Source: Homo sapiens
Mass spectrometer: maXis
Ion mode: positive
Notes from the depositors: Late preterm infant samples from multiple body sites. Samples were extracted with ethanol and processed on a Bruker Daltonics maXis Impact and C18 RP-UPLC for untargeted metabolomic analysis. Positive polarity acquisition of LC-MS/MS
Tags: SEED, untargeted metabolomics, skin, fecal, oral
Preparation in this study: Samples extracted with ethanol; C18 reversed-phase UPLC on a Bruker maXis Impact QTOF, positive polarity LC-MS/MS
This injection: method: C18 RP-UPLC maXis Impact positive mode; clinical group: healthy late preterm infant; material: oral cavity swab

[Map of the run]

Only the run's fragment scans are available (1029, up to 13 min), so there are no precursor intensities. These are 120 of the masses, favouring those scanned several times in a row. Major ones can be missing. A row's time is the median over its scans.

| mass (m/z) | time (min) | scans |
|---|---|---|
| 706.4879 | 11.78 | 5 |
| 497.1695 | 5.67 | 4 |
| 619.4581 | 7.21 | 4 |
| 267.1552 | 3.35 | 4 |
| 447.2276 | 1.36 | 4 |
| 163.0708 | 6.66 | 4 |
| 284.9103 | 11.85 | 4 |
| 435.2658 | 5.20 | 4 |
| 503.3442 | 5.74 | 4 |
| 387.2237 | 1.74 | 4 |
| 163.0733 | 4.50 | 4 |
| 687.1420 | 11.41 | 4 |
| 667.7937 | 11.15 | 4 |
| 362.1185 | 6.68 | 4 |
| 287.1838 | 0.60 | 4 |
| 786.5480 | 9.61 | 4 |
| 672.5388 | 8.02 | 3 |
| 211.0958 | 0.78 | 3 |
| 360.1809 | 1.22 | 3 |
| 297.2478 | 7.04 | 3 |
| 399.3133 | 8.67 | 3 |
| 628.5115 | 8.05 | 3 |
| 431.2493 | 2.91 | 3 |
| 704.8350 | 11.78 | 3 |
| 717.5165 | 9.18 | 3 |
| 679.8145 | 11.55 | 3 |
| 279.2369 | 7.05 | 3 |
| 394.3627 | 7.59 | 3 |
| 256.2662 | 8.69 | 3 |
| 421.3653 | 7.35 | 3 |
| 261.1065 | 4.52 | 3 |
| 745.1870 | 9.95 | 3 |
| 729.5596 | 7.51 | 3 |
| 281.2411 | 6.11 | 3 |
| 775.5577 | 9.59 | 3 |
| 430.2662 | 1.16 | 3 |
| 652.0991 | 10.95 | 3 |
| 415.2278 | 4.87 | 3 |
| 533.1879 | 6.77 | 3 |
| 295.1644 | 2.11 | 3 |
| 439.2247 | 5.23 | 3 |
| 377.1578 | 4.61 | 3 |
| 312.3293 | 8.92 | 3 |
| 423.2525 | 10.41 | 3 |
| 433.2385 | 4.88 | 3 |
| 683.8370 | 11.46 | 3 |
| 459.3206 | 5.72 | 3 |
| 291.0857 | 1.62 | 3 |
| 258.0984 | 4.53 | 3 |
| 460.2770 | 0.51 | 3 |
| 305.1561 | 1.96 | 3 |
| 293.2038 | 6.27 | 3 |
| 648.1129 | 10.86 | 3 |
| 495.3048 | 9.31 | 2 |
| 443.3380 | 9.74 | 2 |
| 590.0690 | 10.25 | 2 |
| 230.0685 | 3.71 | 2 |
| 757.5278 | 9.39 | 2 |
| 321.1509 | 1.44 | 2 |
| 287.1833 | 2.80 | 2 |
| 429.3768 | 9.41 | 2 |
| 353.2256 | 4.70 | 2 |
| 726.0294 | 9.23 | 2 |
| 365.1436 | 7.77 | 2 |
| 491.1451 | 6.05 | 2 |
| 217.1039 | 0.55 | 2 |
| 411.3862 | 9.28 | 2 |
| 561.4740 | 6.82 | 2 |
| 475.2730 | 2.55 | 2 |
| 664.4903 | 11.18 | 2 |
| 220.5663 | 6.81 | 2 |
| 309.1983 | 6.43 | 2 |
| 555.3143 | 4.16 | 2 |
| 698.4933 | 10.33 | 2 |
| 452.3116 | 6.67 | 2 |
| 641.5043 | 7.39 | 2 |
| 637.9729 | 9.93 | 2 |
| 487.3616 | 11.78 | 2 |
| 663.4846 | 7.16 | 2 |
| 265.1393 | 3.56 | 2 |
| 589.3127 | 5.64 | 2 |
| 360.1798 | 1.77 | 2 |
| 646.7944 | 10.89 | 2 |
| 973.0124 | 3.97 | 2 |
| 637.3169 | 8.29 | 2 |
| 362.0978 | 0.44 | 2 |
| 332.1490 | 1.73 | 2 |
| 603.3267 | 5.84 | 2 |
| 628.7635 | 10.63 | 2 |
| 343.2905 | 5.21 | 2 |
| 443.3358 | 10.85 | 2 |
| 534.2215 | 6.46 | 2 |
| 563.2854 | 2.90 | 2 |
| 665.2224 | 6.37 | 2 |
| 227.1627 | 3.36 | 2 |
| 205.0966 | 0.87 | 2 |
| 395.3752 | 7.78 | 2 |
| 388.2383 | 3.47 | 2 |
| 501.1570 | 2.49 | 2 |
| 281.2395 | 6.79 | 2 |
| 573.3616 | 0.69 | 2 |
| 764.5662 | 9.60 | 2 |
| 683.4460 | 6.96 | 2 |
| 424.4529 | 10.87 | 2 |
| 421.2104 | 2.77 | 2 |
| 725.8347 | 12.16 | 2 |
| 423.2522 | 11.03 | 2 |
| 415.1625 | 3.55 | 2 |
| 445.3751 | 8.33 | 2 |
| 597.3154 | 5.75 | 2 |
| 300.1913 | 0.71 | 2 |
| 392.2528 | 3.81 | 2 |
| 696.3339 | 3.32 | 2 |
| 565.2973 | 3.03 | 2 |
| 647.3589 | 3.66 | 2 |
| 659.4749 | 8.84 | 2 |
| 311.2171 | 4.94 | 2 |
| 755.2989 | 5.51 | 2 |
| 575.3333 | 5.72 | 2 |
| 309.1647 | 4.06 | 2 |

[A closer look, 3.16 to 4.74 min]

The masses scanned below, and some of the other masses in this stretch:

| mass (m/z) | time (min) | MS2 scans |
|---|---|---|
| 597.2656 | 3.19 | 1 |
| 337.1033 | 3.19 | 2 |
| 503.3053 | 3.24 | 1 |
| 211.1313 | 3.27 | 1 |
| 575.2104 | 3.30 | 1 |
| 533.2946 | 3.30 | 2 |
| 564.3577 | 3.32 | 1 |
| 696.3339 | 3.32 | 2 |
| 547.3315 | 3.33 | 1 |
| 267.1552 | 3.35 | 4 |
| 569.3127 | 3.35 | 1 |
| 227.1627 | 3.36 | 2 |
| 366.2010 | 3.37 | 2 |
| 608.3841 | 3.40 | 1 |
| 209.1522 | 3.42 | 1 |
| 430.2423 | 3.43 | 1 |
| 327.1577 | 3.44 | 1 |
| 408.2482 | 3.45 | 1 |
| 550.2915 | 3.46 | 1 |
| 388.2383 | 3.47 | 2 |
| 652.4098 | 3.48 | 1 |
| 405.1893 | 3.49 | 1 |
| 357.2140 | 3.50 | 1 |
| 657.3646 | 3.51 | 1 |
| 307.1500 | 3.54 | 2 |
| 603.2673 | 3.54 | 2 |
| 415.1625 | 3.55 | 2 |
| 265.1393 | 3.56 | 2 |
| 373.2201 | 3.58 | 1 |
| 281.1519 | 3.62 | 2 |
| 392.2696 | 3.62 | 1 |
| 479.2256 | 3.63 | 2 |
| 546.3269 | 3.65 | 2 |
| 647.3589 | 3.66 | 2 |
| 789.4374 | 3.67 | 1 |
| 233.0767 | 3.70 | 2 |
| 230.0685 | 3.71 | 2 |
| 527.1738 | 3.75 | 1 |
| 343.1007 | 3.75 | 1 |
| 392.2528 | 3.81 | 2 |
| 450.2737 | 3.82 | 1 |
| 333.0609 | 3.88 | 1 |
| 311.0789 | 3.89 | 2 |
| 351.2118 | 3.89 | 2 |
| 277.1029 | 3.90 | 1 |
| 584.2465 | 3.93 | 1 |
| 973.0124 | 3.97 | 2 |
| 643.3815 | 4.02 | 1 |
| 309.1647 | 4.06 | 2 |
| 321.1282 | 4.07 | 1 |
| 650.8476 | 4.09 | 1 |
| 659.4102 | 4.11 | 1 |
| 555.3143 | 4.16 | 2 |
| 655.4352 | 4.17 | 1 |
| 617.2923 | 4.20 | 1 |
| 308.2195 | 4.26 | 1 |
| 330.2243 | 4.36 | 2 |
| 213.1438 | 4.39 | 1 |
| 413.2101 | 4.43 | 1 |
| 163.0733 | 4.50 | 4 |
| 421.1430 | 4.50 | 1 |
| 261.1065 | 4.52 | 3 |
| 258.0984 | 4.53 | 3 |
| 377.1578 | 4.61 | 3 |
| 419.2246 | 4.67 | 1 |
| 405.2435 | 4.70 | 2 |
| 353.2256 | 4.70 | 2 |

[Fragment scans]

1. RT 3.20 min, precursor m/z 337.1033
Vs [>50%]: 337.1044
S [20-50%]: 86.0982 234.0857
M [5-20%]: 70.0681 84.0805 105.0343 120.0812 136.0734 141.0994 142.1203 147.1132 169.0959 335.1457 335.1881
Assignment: Small ions: 120.0812 C8H10N+, 84.0805 C5H10N+. No formula scored well. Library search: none.

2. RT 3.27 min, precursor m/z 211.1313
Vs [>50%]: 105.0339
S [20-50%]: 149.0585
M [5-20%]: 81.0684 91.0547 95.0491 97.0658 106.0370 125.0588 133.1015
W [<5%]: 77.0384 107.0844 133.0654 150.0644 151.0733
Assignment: C12H19O3+; most likely C12H18O3 as [M+H]+. No structure assigned. (p = 0.83).
Assigned peaks:
- 77.0384 C6H5+ (C6H14O3 lost)
- 91.0547 C7H7+ (C5H12O3 lost)
- 95.0491 C6H7O+ (C6H12O2 lost)
- 105.0339 C7H5O+
- 107.0844 C8H11+ (C4H8O3 lost)
- 125.0588 C7H9O2+ (C5H10O lost)
- 133.1015 C10H13+ (C2H6O3 lost)
- 149.0585 C9H9O2+

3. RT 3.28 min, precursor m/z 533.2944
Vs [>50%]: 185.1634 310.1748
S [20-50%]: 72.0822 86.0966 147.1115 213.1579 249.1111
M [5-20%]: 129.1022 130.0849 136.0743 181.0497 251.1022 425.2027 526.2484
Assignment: Small ions: 147.1115 C6H15N2O2+, 129.1022 C6H13N2O+, 86.0966 C5H12N+. No formula scored well. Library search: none.

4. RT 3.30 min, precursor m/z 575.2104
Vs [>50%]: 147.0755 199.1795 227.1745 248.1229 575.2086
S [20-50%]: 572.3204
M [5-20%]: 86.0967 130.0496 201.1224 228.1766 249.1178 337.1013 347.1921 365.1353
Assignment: Small ions: 147.0755 C5H11N2O3+, 130.0496 C5H8NO3+, 86.0967 C5H12N+. No formula scored well. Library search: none.

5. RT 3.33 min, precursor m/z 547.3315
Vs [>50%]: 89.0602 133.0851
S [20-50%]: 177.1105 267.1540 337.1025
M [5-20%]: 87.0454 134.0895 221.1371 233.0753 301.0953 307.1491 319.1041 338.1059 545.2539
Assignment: Likely dodecaethylene glycol, OCCOCCOCCOCCOCCOCCOCCOCCOCCOCCOCCOCCO (C24H50O13, [M+H]+). This scan alone may not settle the call. (p = 0.71).
Possible structures for C24H50O13 [M+H]+ (probability):
- 71% dodecaethylene glycol, OCCOCCOCCOCCOCCOCCOCCOCCOCCOCCOCCOCCO
- 29% none of these
Assigned peaks:
- 89.0602 C4H9O2+ (*CCOCCO)
- 133.0851 C6H13O3+ (*CCOCCOCCO)
- 177.1105 C8H17O4+ (*CCOCCOCCOCCO)
- 221.1371 C10H21O5+ (*CCOCCOCCOCCOCCO)

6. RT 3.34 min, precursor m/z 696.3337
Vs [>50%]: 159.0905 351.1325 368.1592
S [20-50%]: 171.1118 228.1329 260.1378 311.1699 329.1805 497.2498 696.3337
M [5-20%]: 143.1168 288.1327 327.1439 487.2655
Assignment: Tentatively CC(NC(=O)C(N)C(C)C)C(=O)NCC(=O)NC(C(=O)NC(Cc1c[nH]c2ccccc12)C(=O)NC(Cc1ccc(O)cc1)C(=O)O)C(C)O or a related isomer (C34H45N7O9, [M+H]+). (p = 0.52). Likely class: Polypeptides.
Possible structures for C34H45N7O9 [M+H]+ (probability):
- 41% CC(NC(=O)C(N)C(C)C)C(=O)NCC(=O)NC(C(=O)NC(Cc1c[nH]c2ccccc12)C(=O)NC(Cc1ccc(O)cc1)C(=O)O)C(C)O
- 59% none of these
Assigned peaks:
- 143.1168 C7H15N2O+
- 159.0905 C10H11N2+
- 171.1118 C8H15N2O2+
- 228.1329 C10H18N3O3+
- 260.1378 C14H18N3O2+
- 288.1327 C15H18N3O3+
- 696.3337 C34H46N7O9+ (precursor)

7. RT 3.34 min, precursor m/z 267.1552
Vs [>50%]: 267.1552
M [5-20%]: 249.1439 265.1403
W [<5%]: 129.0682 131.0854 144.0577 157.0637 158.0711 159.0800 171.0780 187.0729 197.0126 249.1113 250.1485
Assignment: C13H24NaO4+; most likely C13H24O4 as [M+Na]+. No structure assigned. (p = 0.82).
Possible structures for C13H24O4 [M+Na]+ (probability):
- 27% Brassylic acid, O=C(O)CCCCCCCCCCCC(=O)O
- 73% none of these
Assigned peaks:
- 131.0854 C10H11+
- 249.1439 C13H22NaO3+ (H2O lost)
- 267.1552 C13H24NaO4+ (precursor)

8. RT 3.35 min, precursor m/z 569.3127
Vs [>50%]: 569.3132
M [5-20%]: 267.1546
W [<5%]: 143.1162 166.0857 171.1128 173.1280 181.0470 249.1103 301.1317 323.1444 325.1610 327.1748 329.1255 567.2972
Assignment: Comes out with scan 5, and together they fit one molecule, C24H50O13, as [M+H]+ there and [M+Na]+ here. From this scan alone: No formula scored well. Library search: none.

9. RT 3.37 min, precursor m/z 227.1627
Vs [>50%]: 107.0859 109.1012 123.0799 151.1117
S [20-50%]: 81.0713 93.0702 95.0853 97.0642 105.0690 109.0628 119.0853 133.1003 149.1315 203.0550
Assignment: C13H23O3+; most likely C13H22O3 as [M+H]+. No structure assigned. (p = 0.86).
Possible structures for C13H22O3 [M+H]+ (probability):
- 19% 6,6-dimethyl-2,5,10-undecanetrione, CC(=O)CCCC(C)(C)C(=O)CCC(C)=O
- 81% none of these
Assigned peaks:
- 93.0702 C7H9+ (C6H14O3 lost)
- 95.0853 C7H11+ (C6H12O3 lost)
- 97.0642 C6H9O+ (C7H14O2 lost)
- 105.0690 C8H9+
- 107.0859 C8H11+ (C5H12O3 lost)
- 109.1012 C8H13+ (C5H10O3 lost)
- 119.0853 C9H11+
- 123.0799 C8H11O+ (C5H12O2 lost)
- 133.1003 C10H13+
- 149.1315 C11H17+ (C2H6O3 lost)
- 151.1117 C10H15O+ (C3H8O2 lost)

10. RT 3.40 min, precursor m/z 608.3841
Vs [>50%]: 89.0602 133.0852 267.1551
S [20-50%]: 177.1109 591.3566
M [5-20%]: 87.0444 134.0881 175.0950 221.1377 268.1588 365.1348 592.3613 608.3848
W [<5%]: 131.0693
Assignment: Likely HO-PEG13-OH, OCCOCCOCCOCCOCCOCCOCCOCCOCCOCCOCCOCCOCCO (C26H54O14, [M+NH4]+). (p = 0.72). Likely class: Organooxygen compounds.
Possible structures for C26H54O14 [M+NH4]+ (probability):
- 72% HO-PEG13-OH, OCCOCCOCCOCCOCCOCCOCCOCCOCCOCCOCCOCCOCCO
- 28% none of these
Assigned peaks:
- 87.0444 C4H7O2+
- 89.0602 C4H9O2+ (*CCOCCO)
- 131.0693 C6H11O3+
- 133.0852 C6H13O3+ (*CCOCCOCCO)
- 175.0950 C8H15O4+
- 177.1109 C8H17O4+ (*CCOCCOCCOCCO)
- 221.1377 C10H21O5+ (*CCOCCOCCOCCOCCO)
- 591.3566 C26H55O14+ (NH3 lost)
- 608.3848 C26H58NO14+ (precursor)

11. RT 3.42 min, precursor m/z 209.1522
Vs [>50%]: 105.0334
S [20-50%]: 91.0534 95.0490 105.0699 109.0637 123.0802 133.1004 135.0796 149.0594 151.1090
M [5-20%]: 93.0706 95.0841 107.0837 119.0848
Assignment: Elutes with scan 9, and the two masses fit one molecule, C13H22O3, as [M+H]+ there and [M+H-H2O]+ here. So this ion is probably C13H21O2+.
Possible structures for C13H20O2 [M+H]+ (probability):
- 8% CC(=O)C=CC12OC1(C)CCCC2(C)C
- 4% hydroxy-beta-ionone, CC(=O)C=CC1=C(C)CC(O)CC1(C)C
- 88% none of these
Assigned peaks:
- 91.0534 C7H7+ (C6H14O2 lost)
- 95.0490 C6H7O+ (C7H14O lost)
- 105.0334 C7H5O+
- 105.0699 C8H9+ (C5H12O2 lost)
- 109.0637 C7H9O+ (C6H12O lost)
- 119.0848 C9H11+ (C4H10O2 lost)
- 123.0802 C8H11O+ (C5H10O lost)
- 133.1004 C10H13+ (C3H8O2 lost)
- 135.0796 C9H11O+ (C4H10O lost)

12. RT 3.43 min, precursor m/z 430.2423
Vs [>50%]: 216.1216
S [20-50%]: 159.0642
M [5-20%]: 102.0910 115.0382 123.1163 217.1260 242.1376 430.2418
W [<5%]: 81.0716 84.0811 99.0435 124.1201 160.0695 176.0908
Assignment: Likely COC(=O)CCC(=O)OCCN1C(C)(C)CC(OC(=O)CCC(=O)OC)CC1(C)C (C21H35NO8, [M+H]+). (p = 0.78). Likely class: Carboxylic acids and derivatives.
Possible structures for C21H35NO8 [M+H]+ (probability):
- 78% COC(=O)CCC(=O)OCCN1C(C)(C)CC(OC(=O)CCC(=O)OC)CC1(C)C
- 22% none of these
Assigned peaks:
- 99.0435 C5H7O2+
- 102.0910 C5H12NO+
- 115.0382 C5H7O3+ (*C(=O)CCC(=O)OC)
- 123.1163 C9H15+
- 159.0642 C7H11O4+ (*CCOC(=O)CCC(=O)OC)
- 216.1216 C10H18NO4+
- 242.1376 C12H20NO4+ (C9H16O4 lost)
- 430.2418 C21H36NO8+ (precursor)

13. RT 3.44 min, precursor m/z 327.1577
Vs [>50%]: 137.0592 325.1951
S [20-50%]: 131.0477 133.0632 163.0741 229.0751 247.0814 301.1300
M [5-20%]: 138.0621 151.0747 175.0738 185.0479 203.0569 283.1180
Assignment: Composition C20H23O4+; not identified further. Some main peaks are unassigned, so the spectrum may be mixed.

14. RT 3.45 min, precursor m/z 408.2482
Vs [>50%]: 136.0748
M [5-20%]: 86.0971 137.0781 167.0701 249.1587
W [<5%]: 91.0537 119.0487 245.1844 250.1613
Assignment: C21H34N3O5+; most likely C21H33N3O5 as [M+H]+. No structure assigned. (p = 0.95).
Possible structures for C21H33N3O5 [M+H]+ (probability):
- 19% Tyr-Leu-Leu, CC(C)CC(NC(=O)C(CC(C)C)NC(=O)C(N)Cc1ccc(O)cc1)C(=O)O
- 12% Neurotensin 11-13, CCC(C)C(NC(=O)C(N)Cc1ccc(O)cc1)C(=O)NC(CC(C)C)C(=O)O
- 5% Tyr-Leu-Ile, CCC(C)C(NC(=O)C(CC(C)C)NC(=O)C(N)Cc1ccc(O)cc1)C(=O)O
- 64% none of these
Assigned peaks:
- 86.0971 C5H12N+
- 119.0487 C8H7O+
- 136.0748 C8H10NO+
- 167.0701 C9H11O3+
- 245.1844 C12H25N2O3+ (C9H9NO2 lost)
- 249.1587 C14H21N2O2+ (C7H13NO3 lost)

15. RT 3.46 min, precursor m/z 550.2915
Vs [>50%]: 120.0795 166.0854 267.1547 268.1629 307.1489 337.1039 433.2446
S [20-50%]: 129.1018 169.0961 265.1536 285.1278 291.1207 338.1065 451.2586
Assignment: Small ions: 120.0795 C8H10N+. No formula scored well. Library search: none.

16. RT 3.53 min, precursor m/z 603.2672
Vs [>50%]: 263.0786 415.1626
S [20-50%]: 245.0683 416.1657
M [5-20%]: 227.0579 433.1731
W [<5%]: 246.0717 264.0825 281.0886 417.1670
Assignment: Tentative formulas, best first: C32H40N2NaO8+ 0.08. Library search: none.

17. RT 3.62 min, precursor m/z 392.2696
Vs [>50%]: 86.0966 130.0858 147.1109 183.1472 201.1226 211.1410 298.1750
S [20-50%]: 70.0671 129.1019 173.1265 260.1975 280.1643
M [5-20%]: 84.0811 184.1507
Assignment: Small ions: 129.1019 C6H13N2O+, 86.0966 C5H12N+, 84.0811 C5H10N+. No formula scored well. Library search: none.

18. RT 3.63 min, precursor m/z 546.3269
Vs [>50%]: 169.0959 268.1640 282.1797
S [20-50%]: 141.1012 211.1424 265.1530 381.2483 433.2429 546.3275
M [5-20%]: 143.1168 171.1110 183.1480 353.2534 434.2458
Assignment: Composition C28H44N5O6+; not identified further. (p = 0.99). Likely class: Polypeptides.
Assigned peaks:
- 141.1012 C7H13N2O+
- 143.1168 C7H15N2O+
- 169.0959 C8H13N2O2+
- 183.1480 C10H19N2O+
- 211.1424 C11H19N2O2+
- 265.1530 C14H21N2O3+
- 268.1640 C13H22N3O3+
- 282.1797 C14H24N3O3+
- 353.2534 C18H33N4O3+ (C10H11NO3 lost)
- 381.2483 C19H33N4O4+ (C9H11NO2 lost)
- 433.2429 C22H33N4O5+ (C6H11NO lost)
- 546.3275 C28H44N5O6+ (precursor)

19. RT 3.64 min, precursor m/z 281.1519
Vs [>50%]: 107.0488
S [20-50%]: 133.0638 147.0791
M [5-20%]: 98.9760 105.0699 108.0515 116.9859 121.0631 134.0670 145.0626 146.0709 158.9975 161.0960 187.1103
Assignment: Composition C19H21O2+; not identified further. (p = 0.99).
Possible structures (probability):
- 7% 4-[7-(4-hydroxyphenyl)hepta-1,6-dienyl]phenol, Oc1ccc(C=CCCCC=Cc2ccc(O)cc2)cc1 as [M+H]+
- 5% 1,7-bis(4-hydroxyphenyl)-(6E)-6-hepten-3-ol, Oc1ccc(C=CCCC(O)CCc2ccc(O)cc2)cc1 as [M+H-H2O]+
- 88% none of these
Assigned peaks:
- 105.0699 C8H9+ (C11H12O2 lost)
- 107.0488 C7H7O+ (C12H14O lost)
- 133.0638 C9H9O+ (C10H12O lost)
- 147.0791 C10H11O+ (C9H10O lost)
- 161.0960 C11H13O+ (C8H8O lost)
- 187.1103 C13H15O+ (C6H6O lost)

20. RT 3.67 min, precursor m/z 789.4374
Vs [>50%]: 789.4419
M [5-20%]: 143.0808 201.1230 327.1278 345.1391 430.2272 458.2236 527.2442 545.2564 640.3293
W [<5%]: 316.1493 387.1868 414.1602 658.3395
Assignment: Small ions: 143.0808 C6H11N2O2+. No formula scored well. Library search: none.

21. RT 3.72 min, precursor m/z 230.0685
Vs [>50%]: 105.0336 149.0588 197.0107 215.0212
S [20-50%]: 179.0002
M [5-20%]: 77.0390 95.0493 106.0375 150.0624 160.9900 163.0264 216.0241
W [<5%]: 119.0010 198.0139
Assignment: Small ions: 95.0493 C6H7O+, 77.0390 C6H5+. No formula scored well. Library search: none.

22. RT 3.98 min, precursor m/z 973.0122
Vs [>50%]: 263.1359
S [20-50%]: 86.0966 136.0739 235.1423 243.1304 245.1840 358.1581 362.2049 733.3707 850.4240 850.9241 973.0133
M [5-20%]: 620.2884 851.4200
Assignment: Small ions: 86.0966 C5H12N+. No formula scored well. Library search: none.

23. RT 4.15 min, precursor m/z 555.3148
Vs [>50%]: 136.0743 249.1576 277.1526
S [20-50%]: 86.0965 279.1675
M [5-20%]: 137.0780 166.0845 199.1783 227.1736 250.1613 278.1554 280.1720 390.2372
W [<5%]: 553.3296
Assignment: C30H43N4O6+; most likely C30H42N4O6 as [M+H]+. No structure assigned. (p = 1.00). Likely class: Polypeptides.
Assigned peaks:
- 86.0965 C5H12N+
- 136.0743 C8H10NO+
- 166.0845 C7H10N4O+•
- 227.1736 C12H23N2O2+
- 249.1576 C14H21N2O2+
- 277.1526 C15H21N2O3+
- 390.2372 C21H32N3O4+ (C9H11NO2 lost)

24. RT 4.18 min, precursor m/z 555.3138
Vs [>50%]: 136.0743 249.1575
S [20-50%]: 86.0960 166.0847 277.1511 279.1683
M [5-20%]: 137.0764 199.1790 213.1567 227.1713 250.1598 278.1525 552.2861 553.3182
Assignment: C30H43N4O6+; most likely C30H42N4O6 as [M+H]+. No structure assigned. This scan alone may not settle the call. (p = 0.91).
Possible structures for C30H42N4O6 [M+H]+ (probability):
- 28% CC(C)CC(NC(=O)C(N)Cc1ccc(O)cc1)C(=O)NC(CC(C)C)C(=O)NC(Cc1ccccc1)C(=O)O
- 5% CCC(C)C(NC(=O)C(N)Cc1ccc(O)cc1)C(=O)NC(CC(C)C)C(=O)NC(Cc1ccccc1)C(=O)O (in silico)
- 67% none of these
Assigned peaks:
- 86.0960 C5H12N+
- 136.0743 C8H10NO+
- 199.1790 C11H23N2O+
- 249.1575 C14H21N2O2+
- 279.1683 C15H23N2O3+

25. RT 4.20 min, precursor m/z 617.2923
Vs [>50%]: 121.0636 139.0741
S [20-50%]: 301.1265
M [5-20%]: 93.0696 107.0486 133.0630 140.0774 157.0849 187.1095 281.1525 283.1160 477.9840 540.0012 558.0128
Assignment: Best ion formula, uncertain: C33H45O11+. This scan alone may not settle the call. (p = 0.75).
Assigned peaks:
- 93.0696 C7H9+
- 107.0486 C7H7O+
- 121.0636 C8H9O+
- 139.0741 C8H11O2+
- 157.0849 C8H13O3+
- 281.1525 C19H21O2+
- 283.1160 C14H19O6+
- 301.1265 C14H21O7+

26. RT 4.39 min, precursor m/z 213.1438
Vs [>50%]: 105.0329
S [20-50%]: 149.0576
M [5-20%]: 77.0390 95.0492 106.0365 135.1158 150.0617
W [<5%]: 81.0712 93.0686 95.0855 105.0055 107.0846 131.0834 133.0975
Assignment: No formula scored well. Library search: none.

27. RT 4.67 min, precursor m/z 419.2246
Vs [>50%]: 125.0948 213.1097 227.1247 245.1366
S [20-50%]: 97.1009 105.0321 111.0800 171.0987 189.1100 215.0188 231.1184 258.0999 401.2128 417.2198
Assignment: Best ion formula, uncertain: C20H35O9+. This ion alone may not settle the call.

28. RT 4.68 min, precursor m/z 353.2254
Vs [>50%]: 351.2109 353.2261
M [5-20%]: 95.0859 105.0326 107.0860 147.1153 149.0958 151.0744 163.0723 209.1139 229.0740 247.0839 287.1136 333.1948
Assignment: Small ions: 149.0958 C10H13O+, 107.0860 C8H11+, 95.0859 C7H11+. Tentative formulas, best first: C19H33N2O2S+ 0.09. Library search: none.

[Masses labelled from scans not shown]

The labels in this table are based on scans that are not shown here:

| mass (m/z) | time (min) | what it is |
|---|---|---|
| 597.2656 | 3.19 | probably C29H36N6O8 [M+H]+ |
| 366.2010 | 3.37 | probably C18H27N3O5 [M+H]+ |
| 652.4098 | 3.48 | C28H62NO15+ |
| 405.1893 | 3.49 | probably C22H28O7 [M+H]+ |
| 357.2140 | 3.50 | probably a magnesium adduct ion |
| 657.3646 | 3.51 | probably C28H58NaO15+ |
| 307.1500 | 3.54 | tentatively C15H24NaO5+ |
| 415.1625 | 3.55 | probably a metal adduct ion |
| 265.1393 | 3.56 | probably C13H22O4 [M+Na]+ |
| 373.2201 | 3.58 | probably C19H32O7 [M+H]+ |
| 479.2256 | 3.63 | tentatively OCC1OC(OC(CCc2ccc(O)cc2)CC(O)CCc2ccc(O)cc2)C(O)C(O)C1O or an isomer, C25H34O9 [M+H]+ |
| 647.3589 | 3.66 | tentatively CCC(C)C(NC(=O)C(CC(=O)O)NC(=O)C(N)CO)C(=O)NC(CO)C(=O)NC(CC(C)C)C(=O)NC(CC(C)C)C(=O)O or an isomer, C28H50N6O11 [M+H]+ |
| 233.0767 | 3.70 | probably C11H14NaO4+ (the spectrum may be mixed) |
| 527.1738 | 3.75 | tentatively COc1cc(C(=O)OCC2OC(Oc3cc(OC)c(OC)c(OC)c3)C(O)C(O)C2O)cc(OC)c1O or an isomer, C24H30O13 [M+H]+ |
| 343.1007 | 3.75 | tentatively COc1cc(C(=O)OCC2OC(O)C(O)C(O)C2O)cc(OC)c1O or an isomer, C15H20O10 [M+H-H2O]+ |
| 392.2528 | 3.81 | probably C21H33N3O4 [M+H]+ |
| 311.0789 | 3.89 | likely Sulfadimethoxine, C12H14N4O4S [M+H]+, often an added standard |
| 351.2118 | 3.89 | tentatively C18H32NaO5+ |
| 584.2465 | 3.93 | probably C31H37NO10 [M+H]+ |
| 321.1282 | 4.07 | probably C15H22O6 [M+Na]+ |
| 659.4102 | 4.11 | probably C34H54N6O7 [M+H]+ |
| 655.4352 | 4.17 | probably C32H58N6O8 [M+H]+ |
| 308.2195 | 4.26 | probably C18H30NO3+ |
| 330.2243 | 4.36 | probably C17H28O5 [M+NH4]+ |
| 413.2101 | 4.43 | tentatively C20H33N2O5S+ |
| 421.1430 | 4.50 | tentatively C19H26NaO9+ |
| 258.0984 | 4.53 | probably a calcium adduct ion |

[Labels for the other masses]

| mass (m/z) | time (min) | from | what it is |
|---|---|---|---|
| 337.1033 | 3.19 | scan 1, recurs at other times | unassigned (perhaps background, or a peak's tail) |
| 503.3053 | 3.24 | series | probably a PEG-type polymer or detergent, in a series 44.026 Da apart in neutral mass |
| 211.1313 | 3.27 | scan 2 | probably C12H18O3 [M+H]+ |
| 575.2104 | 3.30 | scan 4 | unassigned |
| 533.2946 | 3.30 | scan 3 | unassigned |
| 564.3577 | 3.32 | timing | probably [M+NH4]+ of the molecule that gives 547.3315 (likely dodecaethylene glycol), usually a lab contaminant |
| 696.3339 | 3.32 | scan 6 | tentatively CC(NC(=O)C(N)C(C)C)C(=O)NCC(=O)NC(C(=O)NC(Cc1c[nH]c2ccccc12)C(=O)NC(Cc1ccc(O)cc1)C(=O)O)C(C)O or an isomer, C34H45N7O9 [M+H]+ |
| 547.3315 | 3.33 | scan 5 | likely dodecaethylene glycol, C24H50O13 [M+H]+, usually a lab contaminant |
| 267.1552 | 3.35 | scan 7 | probably C13H24O4 [M+Na]+ |
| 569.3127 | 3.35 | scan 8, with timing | probably [M+Na]+ of the molecule that gives 547.3315 (likely dodecaethylene glycol), usually a lab contaminant |
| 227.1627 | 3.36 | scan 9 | probably C13H22O3 [M+H]+ |
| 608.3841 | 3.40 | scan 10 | likely HO-PEG13-OH, C26H54O14 [M+NH4]+, usually a lab contaminant |
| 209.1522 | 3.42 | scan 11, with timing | probably [M+H-H2O]+ of the molecule that gives 227.1627 (C13H22O3) |
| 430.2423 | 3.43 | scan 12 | likely COC(=O)CCC(=O)OCCN1C(C)(C)CC(OC(=O)CCC(=O)OC)CC1(C)C, C21H35NO8 [M+H]+, usually a lab contaminant |
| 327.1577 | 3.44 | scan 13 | probably C20H23O4+ (the spectrum may be mixed) |
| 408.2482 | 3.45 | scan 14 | probably C21H33N3O5 [M+H]+ |
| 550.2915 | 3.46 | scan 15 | unassigned |
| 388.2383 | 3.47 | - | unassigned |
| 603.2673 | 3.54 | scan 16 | unassigned |
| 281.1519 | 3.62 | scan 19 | C19H21O2+ |
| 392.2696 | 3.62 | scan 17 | unassigned |
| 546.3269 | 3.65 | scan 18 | C28H44N5O6+ |
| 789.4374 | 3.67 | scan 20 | unassigned |
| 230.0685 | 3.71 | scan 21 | unassigned |
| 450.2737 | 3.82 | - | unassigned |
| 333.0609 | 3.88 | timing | probably [M+Na]+ of the molecule that gives 311.0789 (likely Sulfadimethoxine), often an added standard |
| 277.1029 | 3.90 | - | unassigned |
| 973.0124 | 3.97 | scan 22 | unassigned |
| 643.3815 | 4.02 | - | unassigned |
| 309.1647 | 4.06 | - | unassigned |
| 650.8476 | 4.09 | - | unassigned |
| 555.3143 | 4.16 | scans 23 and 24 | probably C30H42N4O6 [M+H]+ |
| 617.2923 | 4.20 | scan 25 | tentatively C33H45O11+ |
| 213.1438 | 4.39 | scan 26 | unassigned |
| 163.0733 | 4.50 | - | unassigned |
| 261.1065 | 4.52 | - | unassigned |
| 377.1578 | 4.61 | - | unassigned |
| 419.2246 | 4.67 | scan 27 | tentatively C20H35O9+ |
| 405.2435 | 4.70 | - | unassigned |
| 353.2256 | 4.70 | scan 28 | unassigned |

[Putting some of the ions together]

- At 3.33 min, 3 masses probably come from one molecule, likely dodecaethylene glycol (C24H50O13), usually a lab contaminant: 547.3315 [M+H]+, 569.3127 [M+Na]+ and 564.3577 [M+NH4]+.
- At 3.36 min, 2 masses probably come from one molecule, C13H22O3: 227.1627 [M+H]+ and 209.1522 [M+H-H2O]+.
- At 3.89 min, 2 masses probably come from one molecule, likely Sulfadimethoxine (C12H14N4O4S), often an added standard: 311.0789 [M+H]+ and 333.0609 [M+Na]+.